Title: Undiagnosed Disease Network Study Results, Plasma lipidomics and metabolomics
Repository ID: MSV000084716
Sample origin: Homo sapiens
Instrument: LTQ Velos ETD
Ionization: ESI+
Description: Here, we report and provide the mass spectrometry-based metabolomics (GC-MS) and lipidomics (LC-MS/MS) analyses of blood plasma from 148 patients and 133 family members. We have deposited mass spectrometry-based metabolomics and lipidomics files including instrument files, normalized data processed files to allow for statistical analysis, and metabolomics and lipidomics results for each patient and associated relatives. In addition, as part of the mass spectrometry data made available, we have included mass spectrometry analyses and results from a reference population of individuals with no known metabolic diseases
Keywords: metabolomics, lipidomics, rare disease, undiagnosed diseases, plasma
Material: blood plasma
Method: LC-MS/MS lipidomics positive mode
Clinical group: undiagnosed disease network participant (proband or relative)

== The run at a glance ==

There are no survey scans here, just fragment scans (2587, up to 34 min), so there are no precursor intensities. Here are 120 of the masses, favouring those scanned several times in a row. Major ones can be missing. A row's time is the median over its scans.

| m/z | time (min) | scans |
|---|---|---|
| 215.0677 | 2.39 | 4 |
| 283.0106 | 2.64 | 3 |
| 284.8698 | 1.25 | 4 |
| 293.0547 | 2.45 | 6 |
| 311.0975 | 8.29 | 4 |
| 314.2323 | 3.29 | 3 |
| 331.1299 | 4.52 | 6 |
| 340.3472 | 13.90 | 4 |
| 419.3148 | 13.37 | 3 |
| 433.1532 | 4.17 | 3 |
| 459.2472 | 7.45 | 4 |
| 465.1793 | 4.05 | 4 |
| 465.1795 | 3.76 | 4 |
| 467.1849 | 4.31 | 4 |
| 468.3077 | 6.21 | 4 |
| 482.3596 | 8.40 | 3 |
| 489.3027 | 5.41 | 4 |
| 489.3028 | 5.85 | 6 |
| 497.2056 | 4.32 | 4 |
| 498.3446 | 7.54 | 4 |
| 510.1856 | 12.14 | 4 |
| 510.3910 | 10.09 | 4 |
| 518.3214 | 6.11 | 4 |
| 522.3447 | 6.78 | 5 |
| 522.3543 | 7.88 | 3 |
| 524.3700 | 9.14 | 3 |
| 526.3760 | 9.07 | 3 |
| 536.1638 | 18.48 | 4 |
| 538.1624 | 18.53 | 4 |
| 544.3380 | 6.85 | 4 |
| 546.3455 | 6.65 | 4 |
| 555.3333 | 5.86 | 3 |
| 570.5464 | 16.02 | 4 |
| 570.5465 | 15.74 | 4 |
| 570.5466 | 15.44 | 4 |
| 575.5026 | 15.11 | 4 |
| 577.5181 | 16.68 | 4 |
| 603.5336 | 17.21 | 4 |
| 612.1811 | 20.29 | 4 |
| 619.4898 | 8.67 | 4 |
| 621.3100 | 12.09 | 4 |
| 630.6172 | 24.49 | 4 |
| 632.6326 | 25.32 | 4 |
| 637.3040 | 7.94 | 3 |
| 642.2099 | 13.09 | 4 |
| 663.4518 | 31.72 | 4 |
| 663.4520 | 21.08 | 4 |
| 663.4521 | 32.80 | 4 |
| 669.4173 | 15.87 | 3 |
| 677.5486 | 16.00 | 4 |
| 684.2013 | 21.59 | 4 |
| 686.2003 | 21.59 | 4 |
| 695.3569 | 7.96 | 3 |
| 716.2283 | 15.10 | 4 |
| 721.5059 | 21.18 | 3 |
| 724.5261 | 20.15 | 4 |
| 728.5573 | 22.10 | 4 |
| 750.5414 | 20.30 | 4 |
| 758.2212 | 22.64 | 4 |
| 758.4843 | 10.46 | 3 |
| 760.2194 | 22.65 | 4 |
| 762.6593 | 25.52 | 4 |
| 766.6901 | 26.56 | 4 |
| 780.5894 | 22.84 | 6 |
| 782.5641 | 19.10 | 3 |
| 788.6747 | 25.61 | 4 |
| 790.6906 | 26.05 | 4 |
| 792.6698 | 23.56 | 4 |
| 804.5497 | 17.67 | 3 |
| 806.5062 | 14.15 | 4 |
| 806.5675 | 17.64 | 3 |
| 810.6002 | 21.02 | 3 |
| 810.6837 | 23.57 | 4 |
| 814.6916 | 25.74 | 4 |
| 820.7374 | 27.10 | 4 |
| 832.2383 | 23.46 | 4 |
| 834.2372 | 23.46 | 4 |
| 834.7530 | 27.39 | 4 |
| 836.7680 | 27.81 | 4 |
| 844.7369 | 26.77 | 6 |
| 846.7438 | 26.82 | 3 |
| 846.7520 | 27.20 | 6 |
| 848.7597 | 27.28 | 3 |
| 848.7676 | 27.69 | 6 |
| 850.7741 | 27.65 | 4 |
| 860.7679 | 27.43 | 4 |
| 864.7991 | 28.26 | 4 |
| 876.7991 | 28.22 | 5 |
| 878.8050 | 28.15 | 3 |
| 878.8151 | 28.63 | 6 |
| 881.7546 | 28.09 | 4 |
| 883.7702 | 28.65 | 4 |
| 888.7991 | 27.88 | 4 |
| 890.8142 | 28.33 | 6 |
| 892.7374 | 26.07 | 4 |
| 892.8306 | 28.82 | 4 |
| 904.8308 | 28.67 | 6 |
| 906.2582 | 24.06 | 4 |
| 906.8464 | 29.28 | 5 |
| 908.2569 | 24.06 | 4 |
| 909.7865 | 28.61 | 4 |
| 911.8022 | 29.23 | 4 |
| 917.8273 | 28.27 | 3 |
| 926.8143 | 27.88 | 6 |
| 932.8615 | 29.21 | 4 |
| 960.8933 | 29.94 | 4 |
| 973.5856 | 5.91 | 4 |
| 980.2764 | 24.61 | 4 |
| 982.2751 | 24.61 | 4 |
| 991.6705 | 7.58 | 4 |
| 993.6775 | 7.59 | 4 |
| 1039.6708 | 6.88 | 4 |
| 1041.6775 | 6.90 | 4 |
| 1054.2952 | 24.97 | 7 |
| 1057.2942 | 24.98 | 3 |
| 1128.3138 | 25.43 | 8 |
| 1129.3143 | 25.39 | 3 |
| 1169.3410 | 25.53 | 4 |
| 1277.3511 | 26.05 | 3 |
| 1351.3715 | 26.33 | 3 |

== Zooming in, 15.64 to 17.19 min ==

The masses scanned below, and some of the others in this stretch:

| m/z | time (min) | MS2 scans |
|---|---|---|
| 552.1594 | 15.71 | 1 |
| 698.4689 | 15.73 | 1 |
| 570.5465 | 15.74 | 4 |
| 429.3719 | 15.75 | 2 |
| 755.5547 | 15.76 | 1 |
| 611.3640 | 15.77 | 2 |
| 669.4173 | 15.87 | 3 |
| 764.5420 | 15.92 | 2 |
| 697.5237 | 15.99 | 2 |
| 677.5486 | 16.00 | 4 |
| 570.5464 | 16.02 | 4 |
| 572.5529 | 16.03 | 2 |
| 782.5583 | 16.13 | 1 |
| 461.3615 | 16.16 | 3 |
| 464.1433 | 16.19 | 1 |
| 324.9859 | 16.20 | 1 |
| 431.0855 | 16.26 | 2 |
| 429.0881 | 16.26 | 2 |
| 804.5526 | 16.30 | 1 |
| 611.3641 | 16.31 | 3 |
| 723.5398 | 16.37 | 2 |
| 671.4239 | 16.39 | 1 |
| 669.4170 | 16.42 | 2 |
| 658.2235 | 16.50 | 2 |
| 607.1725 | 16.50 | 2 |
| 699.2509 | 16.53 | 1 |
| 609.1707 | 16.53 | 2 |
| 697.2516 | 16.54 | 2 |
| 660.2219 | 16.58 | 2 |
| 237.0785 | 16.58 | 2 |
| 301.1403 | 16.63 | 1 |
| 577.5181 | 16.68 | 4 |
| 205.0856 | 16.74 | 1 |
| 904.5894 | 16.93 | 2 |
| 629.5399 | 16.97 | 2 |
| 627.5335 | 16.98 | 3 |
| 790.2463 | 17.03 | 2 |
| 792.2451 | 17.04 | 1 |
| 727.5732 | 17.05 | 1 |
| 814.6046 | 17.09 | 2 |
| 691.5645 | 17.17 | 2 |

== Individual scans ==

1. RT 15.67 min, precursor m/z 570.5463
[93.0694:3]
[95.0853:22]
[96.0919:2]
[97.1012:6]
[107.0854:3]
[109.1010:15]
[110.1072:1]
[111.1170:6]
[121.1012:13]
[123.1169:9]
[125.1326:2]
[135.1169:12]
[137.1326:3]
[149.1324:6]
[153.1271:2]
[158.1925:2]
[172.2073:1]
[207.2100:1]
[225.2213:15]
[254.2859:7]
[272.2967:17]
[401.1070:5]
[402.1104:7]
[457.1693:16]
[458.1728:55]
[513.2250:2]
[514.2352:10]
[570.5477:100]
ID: By mass alone: 149.1324 C11H17+, 137.1326 C10H17+, 135.1169 C10H15+, 123.1169 C9H15+, 121.1012 C9H13+, 111.1170 C8H15+, 109.1010 C8H13+, 107.0854 C8H11+, 97.1012 C7H13+, 95.0853 C7H11+, 93.0694 C7H9+. No confident formula. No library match.

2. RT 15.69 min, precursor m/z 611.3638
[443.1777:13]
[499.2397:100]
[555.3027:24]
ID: Ion formula probably C40H52O3P+.
Peak assignments:
  443.1777: C28H28O3P+ loss of C12H24
  499.2397: C32H36O3P+ loss of C8H16
  555.3027: C36H44O3P+ loss of C4H8
Chance of each structure for C40H51O3P [M+H]+:
  10% CC(C)(C)c1ccc(OP(Oc2ccc(-c3ccccc3)cc2)Oc2ccc(C(C)(C)C)cc2C(C)(C)C)c(C(C)(C)C)c1 (in silico)
  90% something else

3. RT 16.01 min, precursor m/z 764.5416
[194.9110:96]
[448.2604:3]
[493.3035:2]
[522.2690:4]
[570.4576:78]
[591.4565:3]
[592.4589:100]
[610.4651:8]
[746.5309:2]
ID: Ion formula probably C40H79NO10P+. This scan alone may not settle the call.

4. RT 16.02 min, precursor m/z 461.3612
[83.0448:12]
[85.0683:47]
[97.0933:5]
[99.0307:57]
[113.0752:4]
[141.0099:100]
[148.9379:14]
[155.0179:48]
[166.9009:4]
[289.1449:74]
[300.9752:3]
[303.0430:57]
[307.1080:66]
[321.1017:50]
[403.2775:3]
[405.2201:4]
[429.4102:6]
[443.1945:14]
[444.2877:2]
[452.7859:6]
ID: Ion formula probably C29H49O4+. This scan alone may not settle the call. Some main peaks are unassigned, so the spectrum may be mixed.

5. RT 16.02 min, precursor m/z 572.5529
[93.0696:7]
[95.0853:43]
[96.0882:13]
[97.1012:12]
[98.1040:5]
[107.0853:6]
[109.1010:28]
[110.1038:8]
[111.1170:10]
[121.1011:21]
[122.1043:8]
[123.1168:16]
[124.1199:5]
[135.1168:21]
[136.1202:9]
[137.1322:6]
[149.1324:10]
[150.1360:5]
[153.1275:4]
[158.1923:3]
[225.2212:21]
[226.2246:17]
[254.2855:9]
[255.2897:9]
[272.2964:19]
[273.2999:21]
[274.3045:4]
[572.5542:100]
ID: By mass alone: 153.1275 C10H17O+, 149.1324 C11H17+, 137.1322 C10H17+, 135.1168 C10H15+, 123.1168 C9H15+, 121.1011 C9H13+, 111.1170 C8H15+, 109.1010 C8H13+, 107.0853 C8H11+, 97.1012 C7H13+, 95.0853 C7H11+, 93.0696 C7H9+. No confident formula. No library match.

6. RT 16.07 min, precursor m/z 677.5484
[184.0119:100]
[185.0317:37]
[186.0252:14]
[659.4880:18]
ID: Reads as inorganic or metal-containing ion. This scan alone may not settle the call.

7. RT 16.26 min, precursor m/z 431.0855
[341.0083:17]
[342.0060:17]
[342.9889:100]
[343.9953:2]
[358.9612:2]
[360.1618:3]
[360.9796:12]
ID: Reads as inorganic or metal-containing ion. This scan alone may not settle the call.

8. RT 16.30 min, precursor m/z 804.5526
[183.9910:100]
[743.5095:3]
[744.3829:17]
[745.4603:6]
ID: Ion formula probably C46H79NO8P+. This scan alone may not settle the call.
Peak assignments:
  183.9910: C7H5O4P+•

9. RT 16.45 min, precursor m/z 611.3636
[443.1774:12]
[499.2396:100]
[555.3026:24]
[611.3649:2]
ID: Ion formula probably C40H52O3P+.
Peak assignments:
  443.1774: C28H28O3P+ loss of C12H24
  499.2396: C32H36O3P+ loss of C8H16
  555.3026: C36H44O3P+ loss of C4H8
  611.3649: C40H52O3P+ precursor
Chance of each structure for C40H51O3P [M+H]+:
  10% CC(C)(C)c1ccc(OP(Oc2ccc(-c3ccccc3)cc2)Oc2ccc(C(C)(C)C)cc2C(C)(C)C)c(C(C)(C)C)c1 (in silico)
  90% something else

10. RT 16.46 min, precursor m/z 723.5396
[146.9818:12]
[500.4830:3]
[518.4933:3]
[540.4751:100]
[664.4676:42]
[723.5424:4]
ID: Tentatively the lipid SM 34:2;O2 (C39H77N2O6P, [M+Na]+).
Peak assignments:
  146.9818: C2H5NaO4P+
  664.4676: C36H68NNaO6P+ loss of C3H9N
  723.5424: C39H77N2NaO6P+ precursor

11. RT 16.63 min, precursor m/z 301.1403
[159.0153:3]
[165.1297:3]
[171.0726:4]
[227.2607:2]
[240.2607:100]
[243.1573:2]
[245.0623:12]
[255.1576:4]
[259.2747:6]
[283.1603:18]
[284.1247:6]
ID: Ion formula probably C16H22NaO4+. This scan alone may not settle the call.

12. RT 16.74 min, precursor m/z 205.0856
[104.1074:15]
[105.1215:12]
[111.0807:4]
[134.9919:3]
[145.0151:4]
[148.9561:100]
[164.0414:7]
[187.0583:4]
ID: Ion formula probably C12H13O3+. This scan alone may not settle the call. Some main peaks are unassigned, so the spectrum may be mixed.

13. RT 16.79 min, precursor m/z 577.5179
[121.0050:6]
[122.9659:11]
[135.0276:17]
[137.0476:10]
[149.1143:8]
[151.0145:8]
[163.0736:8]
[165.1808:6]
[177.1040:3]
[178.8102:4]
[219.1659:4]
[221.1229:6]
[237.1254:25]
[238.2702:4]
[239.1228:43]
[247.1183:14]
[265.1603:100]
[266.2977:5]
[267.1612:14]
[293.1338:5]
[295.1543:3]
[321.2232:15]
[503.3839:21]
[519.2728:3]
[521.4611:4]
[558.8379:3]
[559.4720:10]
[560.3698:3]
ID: Ion formula probably C37H69O4+. This scan alone may not settle the call.

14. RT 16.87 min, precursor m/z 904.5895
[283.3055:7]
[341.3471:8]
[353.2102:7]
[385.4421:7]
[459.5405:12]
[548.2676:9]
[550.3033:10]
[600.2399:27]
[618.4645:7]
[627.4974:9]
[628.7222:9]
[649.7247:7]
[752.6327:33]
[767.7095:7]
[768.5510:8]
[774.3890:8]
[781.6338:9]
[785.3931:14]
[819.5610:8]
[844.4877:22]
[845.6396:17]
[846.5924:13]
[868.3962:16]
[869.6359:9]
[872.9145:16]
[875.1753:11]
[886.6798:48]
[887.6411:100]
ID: Ion formula probably C47H87NO13P+. Some main peaks are unassigned, so the spectrum may be mixed.

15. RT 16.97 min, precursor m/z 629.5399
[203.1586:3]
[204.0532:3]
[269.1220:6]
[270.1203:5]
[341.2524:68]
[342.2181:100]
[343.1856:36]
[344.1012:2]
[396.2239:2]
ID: Ion formula probably C41H71O4+. What was isolated is the M+2 isotope of that ion.

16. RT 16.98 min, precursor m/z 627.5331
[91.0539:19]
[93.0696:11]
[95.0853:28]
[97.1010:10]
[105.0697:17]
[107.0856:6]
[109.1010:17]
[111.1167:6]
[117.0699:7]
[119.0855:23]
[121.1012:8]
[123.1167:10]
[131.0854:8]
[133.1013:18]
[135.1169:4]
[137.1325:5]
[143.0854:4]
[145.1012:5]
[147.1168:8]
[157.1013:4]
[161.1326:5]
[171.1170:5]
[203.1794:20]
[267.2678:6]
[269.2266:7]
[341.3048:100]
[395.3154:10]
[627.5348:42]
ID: Ion formula probably C41H71O4+.
Peak assignments:
  91.0539: C7H7+
  93.0696: C7H9+
  95.0853: C7H11+
  97.1010: C7H13+
  105.0697: C8H9+
  107.0856: C8H11+
  109.1010: C8H13+
  111.1167: C8H15+
  117.0699: C9H9+
  119.0855: C9H11+
  121.1012: C9H13+
  123.1167: C9H15+
  131.0854: C10H11+
  133.1013: C10H13+
  135.1169: C10H15+
  137.1325: C10H17+
  143.0854: C11H11+
  145.1012: C11H13+
  147.1168: C11H15+
  157.1013: C12H13+
  161.1326: C12H17+
  171.1170: C13H15+
  203.1794: C15H23+
  267.2678: C18H35O+
  269.2266: C20H29+
  341.3048: C21H41O3+
  395.3154: C24H43O4+
  627.5348: C41H71O4+ precursor

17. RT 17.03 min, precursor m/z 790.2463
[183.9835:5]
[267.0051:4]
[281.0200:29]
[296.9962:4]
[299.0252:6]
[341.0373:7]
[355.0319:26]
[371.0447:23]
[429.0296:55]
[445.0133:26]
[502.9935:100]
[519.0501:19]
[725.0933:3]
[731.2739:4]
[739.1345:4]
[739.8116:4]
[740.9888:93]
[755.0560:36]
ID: Reads as siloxane background ion. This scan alone may not settle the call.

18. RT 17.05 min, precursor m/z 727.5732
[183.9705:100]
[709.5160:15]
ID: Ion formula probably C41H80N2O6P+. This scan alone may not settle the call. Some main peaks are unassigned, so the spectrum may be mixed.

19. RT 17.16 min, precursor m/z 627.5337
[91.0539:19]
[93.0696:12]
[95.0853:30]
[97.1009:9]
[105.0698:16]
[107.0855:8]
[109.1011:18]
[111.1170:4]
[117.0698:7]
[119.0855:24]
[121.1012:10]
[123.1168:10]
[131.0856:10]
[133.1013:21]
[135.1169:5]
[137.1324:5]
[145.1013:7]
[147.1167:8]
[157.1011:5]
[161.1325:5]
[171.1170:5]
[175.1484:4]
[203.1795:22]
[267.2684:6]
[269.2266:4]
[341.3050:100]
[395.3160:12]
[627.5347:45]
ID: Ion formula probably C41H71O4+.
Peak assignments:
  91.0539: C7H7+
  93.0696: C7H9+
  95.0853: C7H11+
  97.1009: C7H13+
  105.0698: C8H9+
  107.0855: C8H11+
  109.1011: C8H13+
  117.0698: C9H9+
  119.0855: C9H11+
  121.1012: C9H13+
  123.1168: C9H15+
  131.0856: C10H11+
  133.1013: C10H13+
  135.1169: C10H15+
  137.1324: C10H17+
  145.1013: C11H13+
  147.1167: C11H15+
  157.1011: C12H13+
  161.1325: C12H17+
  171.1170: C13H15+
  175.1484: C13H19+
  203.1795: C15H23+
  267.2684: C18H35O+
  269.2266: C20H29+
  341.3050: C21H41O3+
  395.3160: C24H43O4+
  627.5347: C41H71O4+ precursor

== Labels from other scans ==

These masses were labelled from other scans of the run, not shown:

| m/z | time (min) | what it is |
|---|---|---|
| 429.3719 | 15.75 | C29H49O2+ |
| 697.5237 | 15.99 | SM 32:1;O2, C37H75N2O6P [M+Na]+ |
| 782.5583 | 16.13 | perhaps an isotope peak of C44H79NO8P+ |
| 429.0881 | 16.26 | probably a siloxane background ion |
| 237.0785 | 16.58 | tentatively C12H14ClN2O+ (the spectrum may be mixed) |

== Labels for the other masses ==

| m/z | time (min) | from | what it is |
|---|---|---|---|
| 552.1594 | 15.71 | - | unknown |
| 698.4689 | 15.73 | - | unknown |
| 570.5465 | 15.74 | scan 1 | unknown |
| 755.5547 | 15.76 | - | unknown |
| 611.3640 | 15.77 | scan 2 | tentatively C40H52O3P+ |
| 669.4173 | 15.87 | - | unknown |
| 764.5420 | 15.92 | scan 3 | tentatively C40H79NO10P+ |
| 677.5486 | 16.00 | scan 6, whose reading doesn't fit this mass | unknown |
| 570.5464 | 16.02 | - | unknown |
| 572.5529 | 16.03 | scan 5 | unknown |
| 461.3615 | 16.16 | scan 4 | tentatively C29H49O4+ (the spectrum may be mixed) |
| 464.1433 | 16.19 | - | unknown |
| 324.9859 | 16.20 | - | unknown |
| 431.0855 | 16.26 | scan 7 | probably an inorganic or metal-containing ion |
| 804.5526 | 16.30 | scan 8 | tentatively C46H79NO8P+ |
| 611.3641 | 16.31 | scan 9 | tentatively C40H52O3P+ |
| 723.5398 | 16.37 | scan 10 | tentatively SM 34:2;O2, C39H77N2O6P [M+Na]+ |
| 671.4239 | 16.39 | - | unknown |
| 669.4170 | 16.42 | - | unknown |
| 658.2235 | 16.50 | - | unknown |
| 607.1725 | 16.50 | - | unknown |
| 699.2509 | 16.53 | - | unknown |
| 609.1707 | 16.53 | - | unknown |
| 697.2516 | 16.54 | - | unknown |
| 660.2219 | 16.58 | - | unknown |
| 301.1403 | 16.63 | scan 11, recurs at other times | tentatively C16H22NaO4+ (perhaps background, or a peak's tail) |
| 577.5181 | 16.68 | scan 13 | tentatively C37H69O4+ |
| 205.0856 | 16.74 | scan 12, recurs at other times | tentatively C12H13O3+ (the spectrum may be mixed) (perhaps background, or a peak's tail) |
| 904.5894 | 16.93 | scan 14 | tentatively C47H87NO13P+ (the spectrum may be mixed) |
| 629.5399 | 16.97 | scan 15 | perhaps an isotope peak of C41H71O4+ |
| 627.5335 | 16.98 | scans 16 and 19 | tentatively C41H71O4+ |
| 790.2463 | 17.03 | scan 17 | probably a siloxane background ion |
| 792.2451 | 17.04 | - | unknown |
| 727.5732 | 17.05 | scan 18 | tentatively C41H80N2O6P+ (the spectrum may be mixed) |
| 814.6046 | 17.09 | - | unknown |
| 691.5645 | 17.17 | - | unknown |